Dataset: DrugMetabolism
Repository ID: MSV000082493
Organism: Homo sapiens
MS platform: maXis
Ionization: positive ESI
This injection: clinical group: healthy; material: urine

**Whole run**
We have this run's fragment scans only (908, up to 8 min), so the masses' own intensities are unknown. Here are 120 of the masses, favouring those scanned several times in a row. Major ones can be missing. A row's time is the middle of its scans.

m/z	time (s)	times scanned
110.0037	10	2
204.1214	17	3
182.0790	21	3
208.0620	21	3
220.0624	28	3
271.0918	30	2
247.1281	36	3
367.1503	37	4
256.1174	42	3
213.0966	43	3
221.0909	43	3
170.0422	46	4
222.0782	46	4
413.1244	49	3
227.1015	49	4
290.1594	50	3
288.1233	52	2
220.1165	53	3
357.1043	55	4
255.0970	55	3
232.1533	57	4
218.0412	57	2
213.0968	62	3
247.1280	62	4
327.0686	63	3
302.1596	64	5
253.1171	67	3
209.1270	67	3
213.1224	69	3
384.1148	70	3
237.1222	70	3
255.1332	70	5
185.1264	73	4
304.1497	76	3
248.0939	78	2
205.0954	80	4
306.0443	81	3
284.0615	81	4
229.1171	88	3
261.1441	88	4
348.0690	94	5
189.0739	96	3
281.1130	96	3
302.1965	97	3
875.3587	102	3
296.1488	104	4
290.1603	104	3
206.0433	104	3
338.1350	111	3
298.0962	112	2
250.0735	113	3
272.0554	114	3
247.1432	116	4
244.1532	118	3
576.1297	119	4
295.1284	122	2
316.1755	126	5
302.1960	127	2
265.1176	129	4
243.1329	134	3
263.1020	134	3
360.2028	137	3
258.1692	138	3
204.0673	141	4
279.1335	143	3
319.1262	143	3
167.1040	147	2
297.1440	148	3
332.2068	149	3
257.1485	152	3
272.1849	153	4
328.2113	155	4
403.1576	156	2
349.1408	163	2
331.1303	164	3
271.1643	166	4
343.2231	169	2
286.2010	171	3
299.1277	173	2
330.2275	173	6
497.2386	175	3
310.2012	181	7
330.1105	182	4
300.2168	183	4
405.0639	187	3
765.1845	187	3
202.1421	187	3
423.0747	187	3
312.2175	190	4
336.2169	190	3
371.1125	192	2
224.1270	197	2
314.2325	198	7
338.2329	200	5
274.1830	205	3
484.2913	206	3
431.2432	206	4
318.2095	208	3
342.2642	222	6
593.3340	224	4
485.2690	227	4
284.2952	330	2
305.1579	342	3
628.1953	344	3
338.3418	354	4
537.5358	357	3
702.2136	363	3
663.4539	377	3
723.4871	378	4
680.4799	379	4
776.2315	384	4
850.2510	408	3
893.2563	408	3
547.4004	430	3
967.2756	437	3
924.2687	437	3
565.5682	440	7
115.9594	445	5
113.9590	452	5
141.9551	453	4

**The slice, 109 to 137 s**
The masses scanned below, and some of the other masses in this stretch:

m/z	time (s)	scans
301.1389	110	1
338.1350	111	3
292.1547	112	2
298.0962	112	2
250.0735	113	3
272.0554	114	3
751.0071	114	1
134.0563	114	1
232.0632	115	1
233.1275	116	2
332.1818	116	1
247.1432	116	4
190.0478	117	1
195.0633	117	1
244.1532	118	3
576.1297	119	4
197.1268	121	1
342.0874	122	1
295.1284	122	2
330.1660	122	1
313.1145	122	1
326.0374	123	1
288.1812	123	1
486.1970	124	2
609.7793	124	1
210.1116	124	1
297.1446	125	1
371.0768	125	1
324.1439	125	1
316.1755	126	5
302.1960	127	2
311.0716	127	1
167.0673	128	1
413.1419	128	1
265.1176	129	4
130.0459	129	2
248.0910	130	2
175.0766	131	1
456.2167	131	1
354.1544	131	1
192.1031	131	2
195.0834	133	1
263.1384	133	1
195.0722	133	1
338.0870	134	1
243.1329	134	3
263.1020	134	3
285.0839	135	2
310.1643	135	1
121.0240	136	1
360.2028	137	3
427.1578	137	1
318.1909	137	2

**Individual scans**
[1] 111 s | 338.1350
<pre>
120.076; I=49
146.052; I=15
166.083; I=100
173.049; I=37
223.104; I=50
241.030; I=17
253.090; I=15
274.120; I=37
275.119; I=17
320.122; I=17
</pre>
Best ion formula, uncertain: C15H20N3O6+. Confidence 0.66.
Peak assignments: 320.122 C15H18N3O5+ loss of H2O; 274.120 C14H16N3O3+ loss of CH2O2 + H2O; 120.076 C3H10N3O2+
Candidates for C15H19N3O6 [M+H]+, with the chance of each: Asp-Gly-Phe, NC(CC(=O)O)C(=O)NCC(=O)NC(Cc1ccccc1)C(=O)O (32%); Gly-Asp-Phe, NCC(=O)NC(CC(=O)O)C(=O)NC(Cc1ccccc1)C(=O)O (6%); other (62%)

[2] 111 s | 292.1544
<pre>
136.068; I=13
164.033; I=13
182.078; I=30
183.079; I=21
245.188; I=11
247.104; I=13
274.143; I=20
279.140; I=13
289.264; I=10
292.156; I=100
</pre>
Neutral losses: H2O to 274.143.

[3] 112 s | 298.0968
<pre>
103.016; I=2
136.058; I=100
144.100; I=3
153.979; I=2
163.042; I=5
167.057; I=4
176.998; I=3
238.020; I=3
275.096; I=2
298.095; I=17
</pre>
Tentatively 5'-methylthioadenosine, CSCC1OC(n2cnc3c(N)ncnc32)C(O)C1O or a related isomer (C11H15N5O3S, [M+H]+). Confidence 0.56.
Peak assignments: 298.095 C11H16N5O3S+ precursor; 163.042 C6H11O3S+
Candidates for C11H15N5O3S [M+H]+, with the chance of each: 5'-methylthioadenosine, CSCC1OC(n2cnc3c(N)ncnc32)C(O)C1O (26%); CSC1C(O)C(CO)OC1n1cnc2c(N)ncnc21 (12%); CC1(n2cnc3c(N)ncnc32)OC(CO)C(O)C1S (4%); other (58%)

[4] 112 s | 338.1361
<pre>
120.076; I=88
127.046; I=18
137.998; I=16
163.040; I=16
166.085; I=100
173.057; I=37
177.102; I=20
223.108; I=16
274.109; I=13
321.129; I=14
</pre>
Best ion formula, uncertain: C15H20N3O6+. Confidence 0.58.
Peak assignments: 223.108 C11H15N2O3+; 177.102 C10H13N2O+; 173.057 C6H9N2O4+; 166.085 C9H12NO2+; 163.040 C9H7O3+; 120.076 C3H10N3O2+
Candidates for C15H19N3O6 [M+H]+, with the chance of each: Asp-Gly-Phe, NC(CC(=O)O)C(=O)NCC(=O)NC(Cc1ccccc1)C(=O)O (32%); other (68%)

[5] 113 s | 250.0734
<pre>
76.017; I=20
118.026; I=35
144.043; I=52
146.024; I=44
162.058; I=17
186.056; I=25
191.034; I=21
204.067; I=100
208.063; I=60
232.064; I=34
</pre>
C9H16NO5S+; most likely C9H15NO5S as [M+H]+. No structure assigned. Confidence 0.95. Class: Carboxylic acids and derivatives.
Peak assignments: 232.064 C9H14NO4S+ loss of H2O; 208.063 C7H14NO4S+ loss of C2H2O; 204.067 C8H14NO3S+ loss of CH2O2; 186.056 C8H12NO2S+ loss of CH2O2 + H2O; 162.058 C6H12NO2S+ loss of C3H4O3; 144.043 C9H6NO+
Candidates for C9H15NO5S [M+H]+, with the chance of each: CC(=O)NC(CSCC(C)C(=O)O)C(=O)O (32%); CC(=O)NC(CSCCCC(=O)O)C(=O)O (in silico) (7%); 3-[(2R)-2-acetamido-2-carboxyethyl]sulfanylbutanoic acid, CC(=O)NC(CSC(C)CC(=O)O)C(=O)O (3%); other (58%)

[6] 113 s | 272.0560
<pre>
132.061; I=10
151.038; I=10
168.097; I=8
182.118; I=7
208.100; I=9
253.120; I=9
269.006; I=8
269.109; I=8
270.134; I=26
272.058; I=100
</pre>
Elutes with scan 5, and the two masses fit one molecule, C9H15NO5S, as [M+H]+ there and [M+Na]+ here. The ion is then C9H15NNaO5S+.

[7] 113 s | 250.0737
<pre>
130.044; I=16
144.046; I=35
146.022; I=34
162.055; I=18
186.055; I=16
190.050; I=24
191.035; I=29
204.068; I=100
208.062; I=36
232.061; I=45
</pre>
C9H16NO5S+; most likely C9H15NO5S as [M+H]+. No structure assigned. Confidence 0.97. Class: Carboxylic acids and derivatives.
Peak assignments: 232.061 C9H14NO4S+ loss of H2O; 208.062 C7H14NO4S+ loss of C2H2O; 204.068 C8H14NO3S+ loss of CH2O2; 191.035 C7H11O4S+ loss of C2H5NO; 162.055 C9H8NO2+; 144.046 C6H10NOS+
Candidates for C9H15NO5S [M+H]+, with the chance of each: CC(=O)NC(CSCC(C)C(=O)O)C(=O)O (32%); CC(=O)NC(CSCCCC(=O)O)C(=O)O (in silico) (7%); 3-[(2R)-2-acetamido-2-carboxyethyl]sulfanylbutanoic acid, CC(=O)NC(CSC(C)CC(=O)O)C(=O)O (3%); other (58%)

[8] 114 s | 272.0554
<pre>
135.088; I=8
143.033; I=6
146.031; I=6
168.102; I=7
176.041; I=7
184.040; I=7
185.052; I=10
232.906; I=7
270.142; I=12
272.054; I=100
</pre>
Comes out with scan 5, and the two masses fit one molecule, C9H15NO5S, as [M+H]+ there and [M+Na]+ here. So this ion is probably C9H15NNaO5S+.

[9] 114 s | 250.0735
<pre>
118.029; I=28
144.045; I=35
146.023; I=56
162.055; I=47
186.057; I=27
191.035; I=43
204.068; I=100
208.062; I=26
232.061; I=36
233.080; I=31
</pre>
C9H16NO5S+; most likely C9H15NO5S as [M+H]+. No structure assigned. Confidence 0.95. Class: Carboxylic acids and derivatives.
Peak assignments: 232.061 C9H14NO4S+ loss of H2O; 208.062 C7H14NO4S+ loss of C2H2O; 204.068 C8H14NO3S+ loss of CH2O2; 191.035 C7H11O4S+ loss of C2H5NO; 186.057 C8H12NO2S+ loss of CH2O2 + H2O; 162.055 C9H8NO2+; 118.029 C7H4NO+
Candidates for C9H15NO5S [M+H]+, with the chance of each: CC(=O)NC(CSCC(C)C(=O)O)C(=O)O (32%); CC(=O)NC(CSCCCC(=O)O)C(=O)O (in silico) (7%); 3-[(2R)-2-acetamido-2-carboxyethyl]sulfanylbutanoic acid, CC(=O)NC(CSC(C)CC(=O)O)C(=O)O (3%); other (58%)

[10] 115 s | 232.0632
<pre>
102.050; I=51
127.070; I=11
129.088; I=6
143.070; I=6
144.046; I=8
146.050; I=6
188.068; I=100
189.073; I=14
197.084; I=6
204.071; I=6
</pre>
Comes out with scan 5, and together they fit one molecule, C9H15NO5S, as [M+H]+ there and [M+H-H2O]+ here. So this ion is probably C9H14NO4S+.

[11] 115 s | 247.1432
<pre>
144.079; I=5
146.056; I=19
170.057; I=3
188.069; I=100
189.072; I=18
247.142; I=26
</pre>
Ion formula C14H19N2O2+; adduct and structure open. Confidence 0.98. Class: Carboxylic acids and derivatives. A better scan would help confirm this.
Peak assignments: 247.142 C14H19N2O2+ precursor; 188.069 C11H10NO2+ loss of C3H9N; 144.079 C10H10N+

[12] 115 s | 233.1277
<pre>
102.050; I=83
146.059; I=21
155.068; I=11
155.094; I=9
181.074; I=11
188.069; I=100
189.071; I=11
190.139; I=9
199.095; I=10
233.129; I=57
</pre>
C13H17N2O2+; most likely C13H16N2O2 as [M+H]+. No structure assigned. Confidence 0.93. Class: Indoles and derivatives. A better scan would help confirm this.
Peak assignments: 233.129 C13H17N2O2+ precursor; 188.069 C11H10NO2+ loss of C2H7N; 181.074 C12H9N2+; 146.059 C9H8NO+ loss of C4H9NO
Candidates for C13H16N2O2 [M+H]+, with the chance of each: 2-(dimethylamino)-3-(1H-indol-3-yl)propanoic acid, CN(C)C(Cc1c[nH]c2ccccc12)C(=O)O (12%); other (88%)

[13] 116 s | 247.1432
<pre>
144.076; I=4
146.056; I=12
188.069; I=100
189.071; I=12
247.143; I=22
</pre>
Best ion formula, uncertain: C14H19N2O2+. A better scan would help confirm this. Confidence 0.88.
Peak assignments: 247.143 C14H19N2O2+ precursor; 188.069 C11H10NO2+ loss of C3H9N

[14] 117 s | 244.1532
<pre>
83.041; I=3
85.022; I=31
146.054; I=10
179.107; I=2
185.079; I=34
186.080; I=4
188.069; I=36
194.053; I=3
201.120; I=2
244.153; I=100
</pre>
Ion formula C12H22NO4+; adduct and structure open.

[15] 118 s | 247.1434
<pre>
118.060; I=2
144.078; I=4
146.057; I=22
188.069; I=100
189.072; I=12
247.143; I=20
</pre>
Best ion formula, uncertain: C14H19N2O2+. A better scan would help confirm this. Confidence 0.88.
Peak assignments: 247.143 C14H19N2O2+ precursor; 188.069 C11H10NO2+ loss of C3H9N

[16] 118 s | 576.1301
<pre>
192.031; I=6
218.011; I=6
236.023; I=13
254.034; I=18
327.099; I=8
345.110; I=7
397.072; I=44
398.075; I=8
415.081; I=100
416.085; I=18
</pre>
Candidate ion formulas, none certain: C30H26NO9S+, score 0.08.

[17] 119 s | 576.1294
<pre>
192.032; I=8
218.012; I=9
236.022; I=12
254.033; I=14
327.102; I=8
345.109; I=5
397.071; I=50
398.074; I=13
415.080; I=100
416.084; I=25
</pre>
Candidate ion formulas, none certain: C30H26NO9S+, score 0.09.

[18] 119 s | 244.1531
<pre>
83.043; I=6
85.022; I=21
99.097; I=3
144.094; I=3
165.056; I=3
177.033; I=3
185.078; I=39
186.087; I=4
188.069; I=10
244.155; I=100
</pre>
Ion formula C12H22NO4+; adduct and structure open. Confidence 1.00. Class: Fatty Acyls.
Peak assignments: 244.155 C12H22NO4+ precursor; 185.078 C9H13O4+ loss of C3H9N

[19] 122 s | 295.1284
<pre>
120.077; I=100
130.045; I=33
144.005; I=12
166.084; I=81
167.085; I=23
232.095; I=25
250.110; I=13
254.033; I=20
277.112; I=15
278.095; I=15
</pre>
Tentatively Glutamylphenylalanine, NC(CCC(=O)NC(Cc1ccccc1)C(=O)O)C(=O)O (C14H18N2O5, [M+H]+). Confidence 0.56. Class: Carboxylic acids and derivatives.
Peak assignments: 232.095 C13H14NO3+ loss of CH5NO2; 166.084 C9H12NO2+
Candidates for C14H18N2O5 [M+H]+, with the chance of each: Glutamylphenylalanine, NC(CCC(=O)NC(Cc1ccccc1)C(=O)O)C(=O)O (56%); other (44%)

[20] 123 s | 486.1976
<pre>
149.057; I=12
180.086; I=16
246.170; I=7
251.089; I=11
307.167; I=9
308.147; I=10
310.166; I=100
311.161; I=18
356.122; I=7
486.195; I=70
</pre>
Best ion formula, uncertain: C22H32NO11+. A better scan would help confirm this. Confidence 0.80.
Peak assignments: 486.195 C22H32NO11+ precursor; 311.161 C20H23O3+; 310.166 C16H24NO5+; 308.147 C16H22NO5+; 307.167 C21H23O2+; 251.089 C13H15O5+; 246.170 C12H24NO4+; 180.086 C6H14NO5+

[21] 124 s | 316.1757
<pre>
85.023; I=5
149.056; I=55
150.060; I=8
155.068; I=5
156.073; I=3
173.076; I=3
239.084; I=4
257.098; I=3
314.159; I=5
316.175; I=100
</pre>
Best ion formula, uncertain: C15H26NO6+.

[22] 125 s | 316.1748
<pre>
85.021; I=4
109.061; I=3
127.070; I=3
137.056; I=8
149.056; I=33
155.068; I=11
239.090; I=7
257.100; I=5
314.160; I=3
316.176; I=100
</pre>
Best ion formula, uncertain: C15H26NO6+. A better scan would help confirm this.

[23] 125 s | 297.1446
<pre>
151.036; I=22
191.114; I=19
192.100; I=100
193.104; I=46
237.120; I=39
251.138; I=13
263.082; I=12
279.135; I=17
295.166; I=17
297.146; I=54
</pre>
Best ion formula, uncertain: C14H21N2O5+. Confidence 0.56.
Peak assignments: 297.146 C14H21N2O5+ precursor; 279.135 C14H19N2O4+ loss of H2O; 251.138 C13H19N2O3+ loss of CH2O2; 237.120 C12H17N2O3+ loss of C2H4O2; 192.100 C11H14NO2+

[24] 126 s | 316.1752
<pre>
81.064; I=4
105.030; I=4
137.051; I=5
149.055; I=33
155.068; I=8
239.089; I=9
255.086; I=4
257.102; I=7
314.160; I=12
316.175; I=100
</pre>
Best ion formula, uncertain: C15H26NO6+. A better scan would help confirm this.

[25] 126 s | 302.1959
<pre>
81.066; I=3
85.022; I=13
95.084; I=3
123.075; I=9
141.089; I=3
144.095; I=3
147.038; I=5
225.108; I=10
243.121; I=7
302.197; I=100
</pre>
Neutral losses: C3H9N to 243.121.

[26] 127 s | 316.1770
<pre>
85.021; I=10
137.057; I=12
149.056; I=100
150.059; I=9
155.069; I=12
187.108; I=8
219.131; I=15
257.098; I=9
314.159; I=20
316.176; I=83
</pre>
Best ion formula, uncertain: C15H26NO6+. A better scan would help confirm this. Some main peaks are unassigned, so the spectrum may be mixed.

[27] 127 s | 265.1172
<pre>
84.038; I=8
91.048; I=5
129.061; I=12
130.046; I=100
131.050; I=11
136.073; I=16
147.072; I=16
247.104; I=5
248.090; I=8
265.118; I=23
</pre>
[M+H]+ of C13H16N2O4: Phenylacetylglutamine, NC(=O)CCC(NC(=O)Cc1ccccc1)C(=O)O. Some main peaks are unassigned, so the spectrum may be mixed.

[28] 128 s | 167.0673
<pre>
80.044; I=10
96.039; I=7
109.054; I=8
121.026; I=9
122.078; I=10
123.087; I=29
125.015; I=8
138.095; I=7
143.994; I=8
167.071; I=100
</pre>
Neutral losses: C2H6O to 121.026.

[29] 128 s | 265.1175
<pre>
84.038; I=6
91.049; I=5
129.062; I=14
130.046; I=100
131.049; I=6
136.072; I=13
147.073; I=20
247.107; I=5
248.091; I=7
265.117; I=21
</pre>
Ion formula C13H17N2O4+; adduct and structure open. Some main peaks are unassigned, so the spectrum may be mixed.

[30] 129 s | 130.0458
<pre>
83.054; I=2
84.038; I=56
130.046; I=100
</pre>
Best ion formula, uncertain: C6H6F2N+. A better scan would help confirm this. Confidence 0.80.

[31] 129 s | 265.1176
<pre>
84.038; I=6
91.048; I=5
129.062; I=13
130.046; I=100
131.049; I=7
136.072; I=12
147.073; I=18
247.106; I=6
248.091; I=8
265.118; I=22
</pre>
Ion formula C13H17N2O4+; adduct and structure open. Some main peaks are unassigned, so the spectrum may be mixed.

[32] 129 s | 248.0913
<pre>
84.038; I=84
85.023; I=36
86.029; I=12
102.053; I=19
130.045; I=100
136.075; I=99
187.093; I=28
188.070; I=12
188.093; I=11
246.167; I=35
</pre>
Comes out with scan 27, and together they fit one molecule, C13H16N2O4, as [M+H]+ there and [M+H-NH3]+ here. So this ion is probably C13H14NO4+.

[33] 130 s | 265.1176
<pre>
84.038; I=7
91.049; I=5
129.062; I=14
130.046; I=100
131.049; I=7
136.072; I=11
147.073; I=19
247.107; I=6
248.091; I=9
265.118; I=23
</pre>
Ion formula C13H17N2O4+; adduct and structure open. Some main peaks are unassigned, so the spectrum may be mixed.

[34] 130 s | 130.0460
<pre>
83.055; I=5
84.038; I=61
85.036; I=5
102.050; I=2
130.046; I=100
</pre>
Best ion formula, uncertain: C6H6F2N+. Confidence 0.81.

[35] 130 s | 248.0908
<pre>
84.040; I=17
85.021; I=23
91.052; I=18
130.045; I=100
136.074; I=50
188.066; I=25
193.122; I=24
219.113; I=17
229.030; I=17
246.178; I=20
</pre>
Comes out with scan 27, and the two masses fit one molecule, C13H16N2O4, as [M+H]+ there and [M+H-NH3]+ here. Going by this scan only: Best ion formula, uncertain: C11H15NNaO4+. This ion alone may not settle the call.

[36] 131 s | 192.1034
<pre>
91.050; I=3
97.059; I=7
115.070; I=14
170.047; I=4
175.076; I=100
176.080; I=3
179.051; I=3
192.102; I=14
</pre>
Ion formula C8H18NO2S+; adduct and structure open. A better scan would help confirm this.

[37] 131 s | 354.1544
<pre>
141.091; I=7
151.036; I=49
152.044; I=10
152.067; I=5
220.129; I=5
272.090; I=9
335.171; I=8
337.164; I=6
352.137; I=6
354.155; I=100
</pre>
Best ion formula, uncertain: C17H24NO7+. A better scan would help confirm this.

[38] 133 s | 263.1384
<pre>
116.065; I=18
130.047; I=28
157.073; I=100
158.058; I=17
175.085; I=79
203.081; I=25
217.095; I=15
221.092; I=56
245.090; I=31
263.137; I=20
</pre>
Best ion formula, uncertain: C14H19N2O3+. Confidence 0.51.
Peak assignments: 263.137 C14H19N2O3+ precursor; 221.092 C11H13N2O3+ loss of C3H6; 217.095 C12H13N2O2+ loss of C2H6O; 203.081 C11H11N2O2+ loss of C3H8O; 175.085 C10H11N2O+ loss of C4H8O2; 158.058 C10H8NO+

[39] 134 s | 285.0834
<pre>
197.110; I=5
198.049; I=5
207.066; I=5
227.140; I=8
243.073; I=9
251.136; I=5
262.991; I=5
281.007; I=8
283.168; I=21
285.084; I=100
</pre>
Ion formula C13H14N2NaO4+; adduct and structure open. This ion alone may not settle the call.

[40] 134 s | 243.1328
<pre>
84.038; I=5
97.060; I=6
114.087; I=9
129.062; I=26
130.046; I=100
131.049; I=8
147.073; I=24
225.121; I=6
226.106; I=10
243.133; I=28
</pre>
C11H19N2O4+; most likely C11H18N2O4 as [M+H]+. No structure assigned. Some main peaks are unassigned, so the spectrum may be mixed.

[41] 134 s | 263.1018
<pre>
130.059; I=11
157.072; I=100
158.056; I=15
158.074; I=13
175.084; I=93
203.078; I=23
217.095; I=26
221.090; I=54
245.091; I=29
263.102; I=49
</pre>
C13H15N2O4+; most likely C13H14N2O4 as [M+H]+. No structure assigned. Confidence 0.76.
Peak assignments: 263.102 C13H15N2O4+ precursor; 245.091 C13H13N2O3+ loss of H2O; 221.090 C11H13N2O3+ loss of C2H2O; 217.095 C12H13N2O2+ loss of CH2O2; 175.084 C10H11N2O+ loss of C3H4O3

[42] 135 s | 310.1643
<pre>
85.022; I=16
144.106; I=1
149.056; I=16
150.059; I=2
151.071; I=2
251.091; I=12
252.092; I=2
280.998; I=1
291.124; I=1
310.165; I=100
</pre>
Best ion formula, uncertain: C16H24NO5+. A better scan would help confirm this.

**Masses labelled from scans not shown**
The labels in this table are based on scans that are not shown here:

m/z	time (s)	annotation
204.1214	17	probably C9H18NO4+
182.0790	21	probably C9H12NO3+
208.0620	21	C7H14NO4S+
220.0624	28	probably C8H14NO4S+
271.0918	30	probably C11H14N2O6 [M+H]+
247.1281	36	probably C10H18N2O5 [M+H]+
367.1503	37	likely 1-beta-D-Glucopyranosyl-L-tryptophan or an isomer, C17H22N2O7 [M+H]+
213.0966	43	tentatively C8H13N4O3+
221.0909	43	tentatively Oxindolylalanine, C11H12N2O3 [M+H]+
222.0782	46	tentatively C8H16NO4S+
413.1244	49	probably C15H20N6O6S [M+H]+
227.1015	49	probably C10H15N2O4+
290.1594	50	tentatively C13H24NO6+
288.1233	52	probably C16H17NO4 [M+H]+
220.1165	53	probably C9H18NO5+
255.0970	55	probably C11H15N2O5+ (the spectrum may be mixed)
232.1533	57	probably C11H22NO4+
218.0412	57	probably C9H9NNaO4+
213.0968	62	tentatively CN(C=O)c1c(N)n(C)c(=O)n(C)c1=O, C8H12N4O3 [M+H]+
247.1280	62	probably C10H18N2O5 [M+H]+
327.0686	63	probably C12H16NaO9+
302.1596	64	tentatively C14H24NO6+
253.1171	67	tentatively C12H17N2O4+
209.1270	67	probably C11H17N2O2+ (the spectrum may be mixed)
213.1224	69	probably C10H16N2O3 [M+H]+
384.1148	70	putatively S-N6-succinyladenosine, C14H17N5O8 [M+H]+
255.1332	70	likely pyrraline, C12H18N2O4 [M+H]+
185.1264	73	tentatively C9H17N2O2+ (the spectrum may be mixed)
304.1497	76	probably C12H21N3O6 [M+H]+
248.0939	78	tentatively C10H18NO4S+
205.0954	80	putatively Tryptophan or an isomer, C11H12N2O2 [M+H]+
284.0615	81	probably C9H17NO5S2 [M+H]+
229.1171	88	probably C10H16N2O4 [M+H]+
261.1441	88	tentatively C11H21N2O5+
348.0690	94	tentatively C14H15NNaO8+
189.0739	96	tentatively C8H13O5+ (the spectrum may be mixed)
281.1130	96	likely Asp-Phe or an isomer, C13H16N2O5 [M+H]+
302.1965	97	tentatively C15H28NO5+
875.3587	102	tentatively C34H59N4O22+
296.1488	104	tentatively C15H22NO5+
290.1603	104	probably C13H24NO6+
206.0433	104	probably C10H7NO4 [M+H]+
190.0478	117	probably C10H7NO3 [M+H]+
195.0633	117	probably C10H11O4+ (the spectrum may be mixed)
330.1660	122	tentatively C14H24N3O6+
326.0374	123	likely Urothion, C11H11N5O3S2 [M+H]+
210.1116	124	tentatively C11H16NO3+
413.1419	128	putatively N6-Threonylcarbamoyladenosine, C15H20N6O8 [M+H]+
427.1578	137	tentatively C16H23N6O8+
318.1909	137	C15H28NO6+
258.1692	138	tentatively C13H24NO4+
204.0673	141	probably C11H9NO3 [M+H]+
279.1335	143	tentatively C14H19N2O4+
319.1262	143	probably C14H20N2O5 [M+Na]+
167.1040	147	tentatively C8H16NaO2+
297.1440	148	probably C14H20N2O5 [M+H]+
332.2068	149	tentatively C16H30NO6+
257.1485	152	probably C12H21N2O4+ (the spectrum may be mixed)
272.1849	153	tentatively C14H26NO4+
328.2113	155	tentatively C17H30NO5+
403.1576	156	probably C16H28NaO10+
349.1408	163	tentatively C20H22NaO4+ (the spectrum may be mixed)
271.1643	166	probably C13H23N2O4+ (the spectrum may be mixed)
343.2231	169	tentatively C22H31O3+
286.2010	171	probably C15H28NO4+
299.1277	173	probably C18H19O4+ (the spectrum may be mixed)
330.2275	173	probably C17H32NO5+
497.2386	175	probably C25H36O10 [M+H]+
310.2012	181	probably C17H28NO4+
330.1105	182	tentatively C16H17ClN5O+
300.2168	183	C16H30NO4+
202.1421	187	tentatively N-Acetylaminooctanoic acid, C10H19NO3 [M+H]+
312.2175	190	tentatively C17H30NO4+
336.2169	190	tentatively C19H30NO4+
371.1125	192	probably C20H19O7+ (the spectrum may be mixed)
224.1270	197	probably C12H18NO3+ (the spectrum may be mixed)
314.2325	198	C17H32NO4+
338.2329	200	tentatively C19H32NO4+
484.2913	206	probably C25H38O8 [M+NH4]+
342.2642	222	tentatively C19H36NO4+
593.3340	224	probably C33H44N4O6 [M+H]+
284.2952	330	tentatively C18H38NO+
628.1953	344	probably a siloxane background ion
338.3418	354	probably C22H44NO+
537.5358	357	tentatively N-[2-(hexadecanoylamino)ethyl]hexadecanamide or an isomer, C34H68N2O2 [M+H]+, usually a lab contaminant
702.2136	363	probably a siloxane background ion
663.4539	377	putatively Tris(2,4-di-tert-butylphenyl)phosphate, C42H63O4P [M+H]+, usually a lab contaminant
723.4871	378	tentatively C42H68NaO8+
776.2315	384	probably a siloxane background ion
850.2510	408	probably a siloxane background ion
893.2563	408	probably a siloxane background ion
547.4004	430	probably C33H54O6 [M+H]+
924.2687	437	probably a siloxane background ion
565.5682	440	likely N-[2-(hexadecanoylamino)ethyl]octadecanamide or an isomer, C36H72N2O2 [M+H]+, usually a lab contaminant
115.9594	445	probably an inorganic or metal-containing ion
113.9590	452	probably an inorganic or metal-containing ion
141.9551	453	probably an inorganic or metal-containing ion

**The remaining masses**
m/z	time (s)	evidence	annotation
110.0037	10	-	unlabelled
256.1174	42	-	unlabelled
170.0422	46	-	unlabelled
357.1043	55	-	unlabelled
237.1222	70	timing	probably [M+H-H2O]+ of the molecule that gives 255.1332 (likely pyrraline)
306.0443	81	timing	probably [M+Na]+ of the molecule that gives 284.0615 (C9H17NO5S2)
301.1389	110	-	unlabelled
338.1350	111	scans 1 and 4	tentatively C15H20N3O6+
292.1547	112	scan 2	unlabelled
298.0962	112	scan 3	tentatively 5'-methylthioadenosine or an isomer, C11H15N5O3S [M+H]+
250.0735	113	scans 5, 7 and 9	probably C9H15NO5S [M+H]+
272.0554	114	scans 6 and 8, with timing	probably [M+Na]+ of the molecule that gives 250.0735 (C9H15NO5S)
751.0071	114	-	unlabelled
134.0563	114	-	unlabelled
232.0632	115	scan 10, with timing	probably [M+H-H2O]+ of the molecule that gives 250.0735 (C9H15NO5S)
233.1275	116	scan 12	probably C13H16N2O2 [M+H]+
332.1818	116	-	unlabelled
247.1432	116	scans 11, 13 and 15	probably C14H19N2O2+
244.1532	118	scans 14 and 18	probably C12H22NO4+
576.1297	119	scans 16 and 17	unlabelled
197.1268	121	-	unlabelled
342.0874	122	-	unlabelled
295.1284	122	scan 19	tentatively Glutamylphenylalanine, C14H18N2O5 [M+H]+
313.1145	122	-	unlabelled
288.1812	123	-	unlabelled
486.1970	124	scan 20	tentatively C22H32NO11+
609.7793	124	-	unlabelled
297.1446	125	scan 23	tentatively C14H21N2O5+
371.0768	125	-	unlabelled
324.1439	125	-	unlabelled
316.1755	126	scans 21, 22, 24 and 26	tentatively C15H26NO6+
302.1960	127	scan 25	unlabelled
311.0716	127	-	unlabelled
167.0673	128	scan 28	unlabelled
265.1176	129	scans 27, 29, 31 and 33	likely Phenylacetylglutamine, C13H16N2O4 [M+H]+ (the spectrum may be mixed)
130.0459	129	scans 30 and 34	tentatively C6H6F2N+
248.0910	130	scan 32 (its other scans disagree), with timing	probably [M+H-NH3]+ of the molecule that gives 265.1176 (likely Phenylacetylglutamine)
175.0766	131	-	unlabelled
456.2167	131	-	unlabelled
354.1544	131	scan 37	tentatively C17H24NO7+
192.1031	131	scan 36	probably C8H18NO2S+
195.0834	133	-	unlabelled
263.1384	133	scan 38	tentatively C14H19N2O3+
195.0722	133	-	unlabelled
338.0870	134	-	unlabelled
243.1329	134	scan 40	probably C11H18N2O4 [M+H]+ (the spectrum may be mixed)
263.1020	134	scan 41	probably C13H14N2O4 [M+H]+
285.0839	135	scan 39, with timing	probably [M+Na]+ of the molecule that gives 263.1020 (C13H14N2O4)
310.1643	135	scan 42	tentatively C16H24NO5+
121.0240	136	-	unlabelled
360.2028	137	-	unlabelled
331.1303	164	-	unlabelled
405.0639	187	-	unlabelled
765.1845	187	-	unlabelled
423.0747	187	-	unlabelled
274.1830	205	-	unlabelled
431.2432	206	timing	probably [M+H-2H2O]+ of the molecule that gives 484.2913 (C25H38O8)
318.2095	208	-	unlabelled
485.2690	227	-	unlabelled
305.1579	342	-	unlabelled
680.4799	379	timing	probably [M+NH4]+ of the molecule that gives 663.4539 (putatively Tris(2,4-di-tert-butylphenyl)phosphate), usually a lab contaminant
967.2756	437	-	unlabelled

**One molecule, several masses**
- At 70 s, 2 masses probably come from one molecule, likely pyrraline (C12H18N2O4): 255.1332 [M+H]+ and 237.1222 [M+H-H2O]+.
- At 81 s, 2 masses probably come from one molecule, C9H17NO5S2: 284.0615 [M+H]+ and 306.0443 [M+Na]+.
- At 113 s, 3 masses probably come from one molecule, C9H15NO5S: 250.0735 [M+H]+, 272.0554 [M+Na]+ and 232.0632 [M+H-H2O]+.
- At 129 s, 2 masses probably come from one molecule, likely Phenylacetylglutamine (C13H16N2O4): 265.1176 [M+H]+ and 248.0910 [M+H-NH3]+.
- At 134 s, 2 masses probably come from one molecule, C13H14N2O4: 263.1020 [M+H]+ and 285.0839 [M+Na]+.
- At 206 s, 2 masses probably come from one molecule, C25H38O8: 484.2913 [M+NH4]+ and 431.2432 [M+H-2H2O]+.
- At 377 s, 2 masses probably come from one molecule, putatively Tris(2,4-di-tert-butylphenyl)phosphate (C42H63O4P), usually a lab contaminant: 663.4539 [M+H]+ and 680.4799 [M+NH4]+.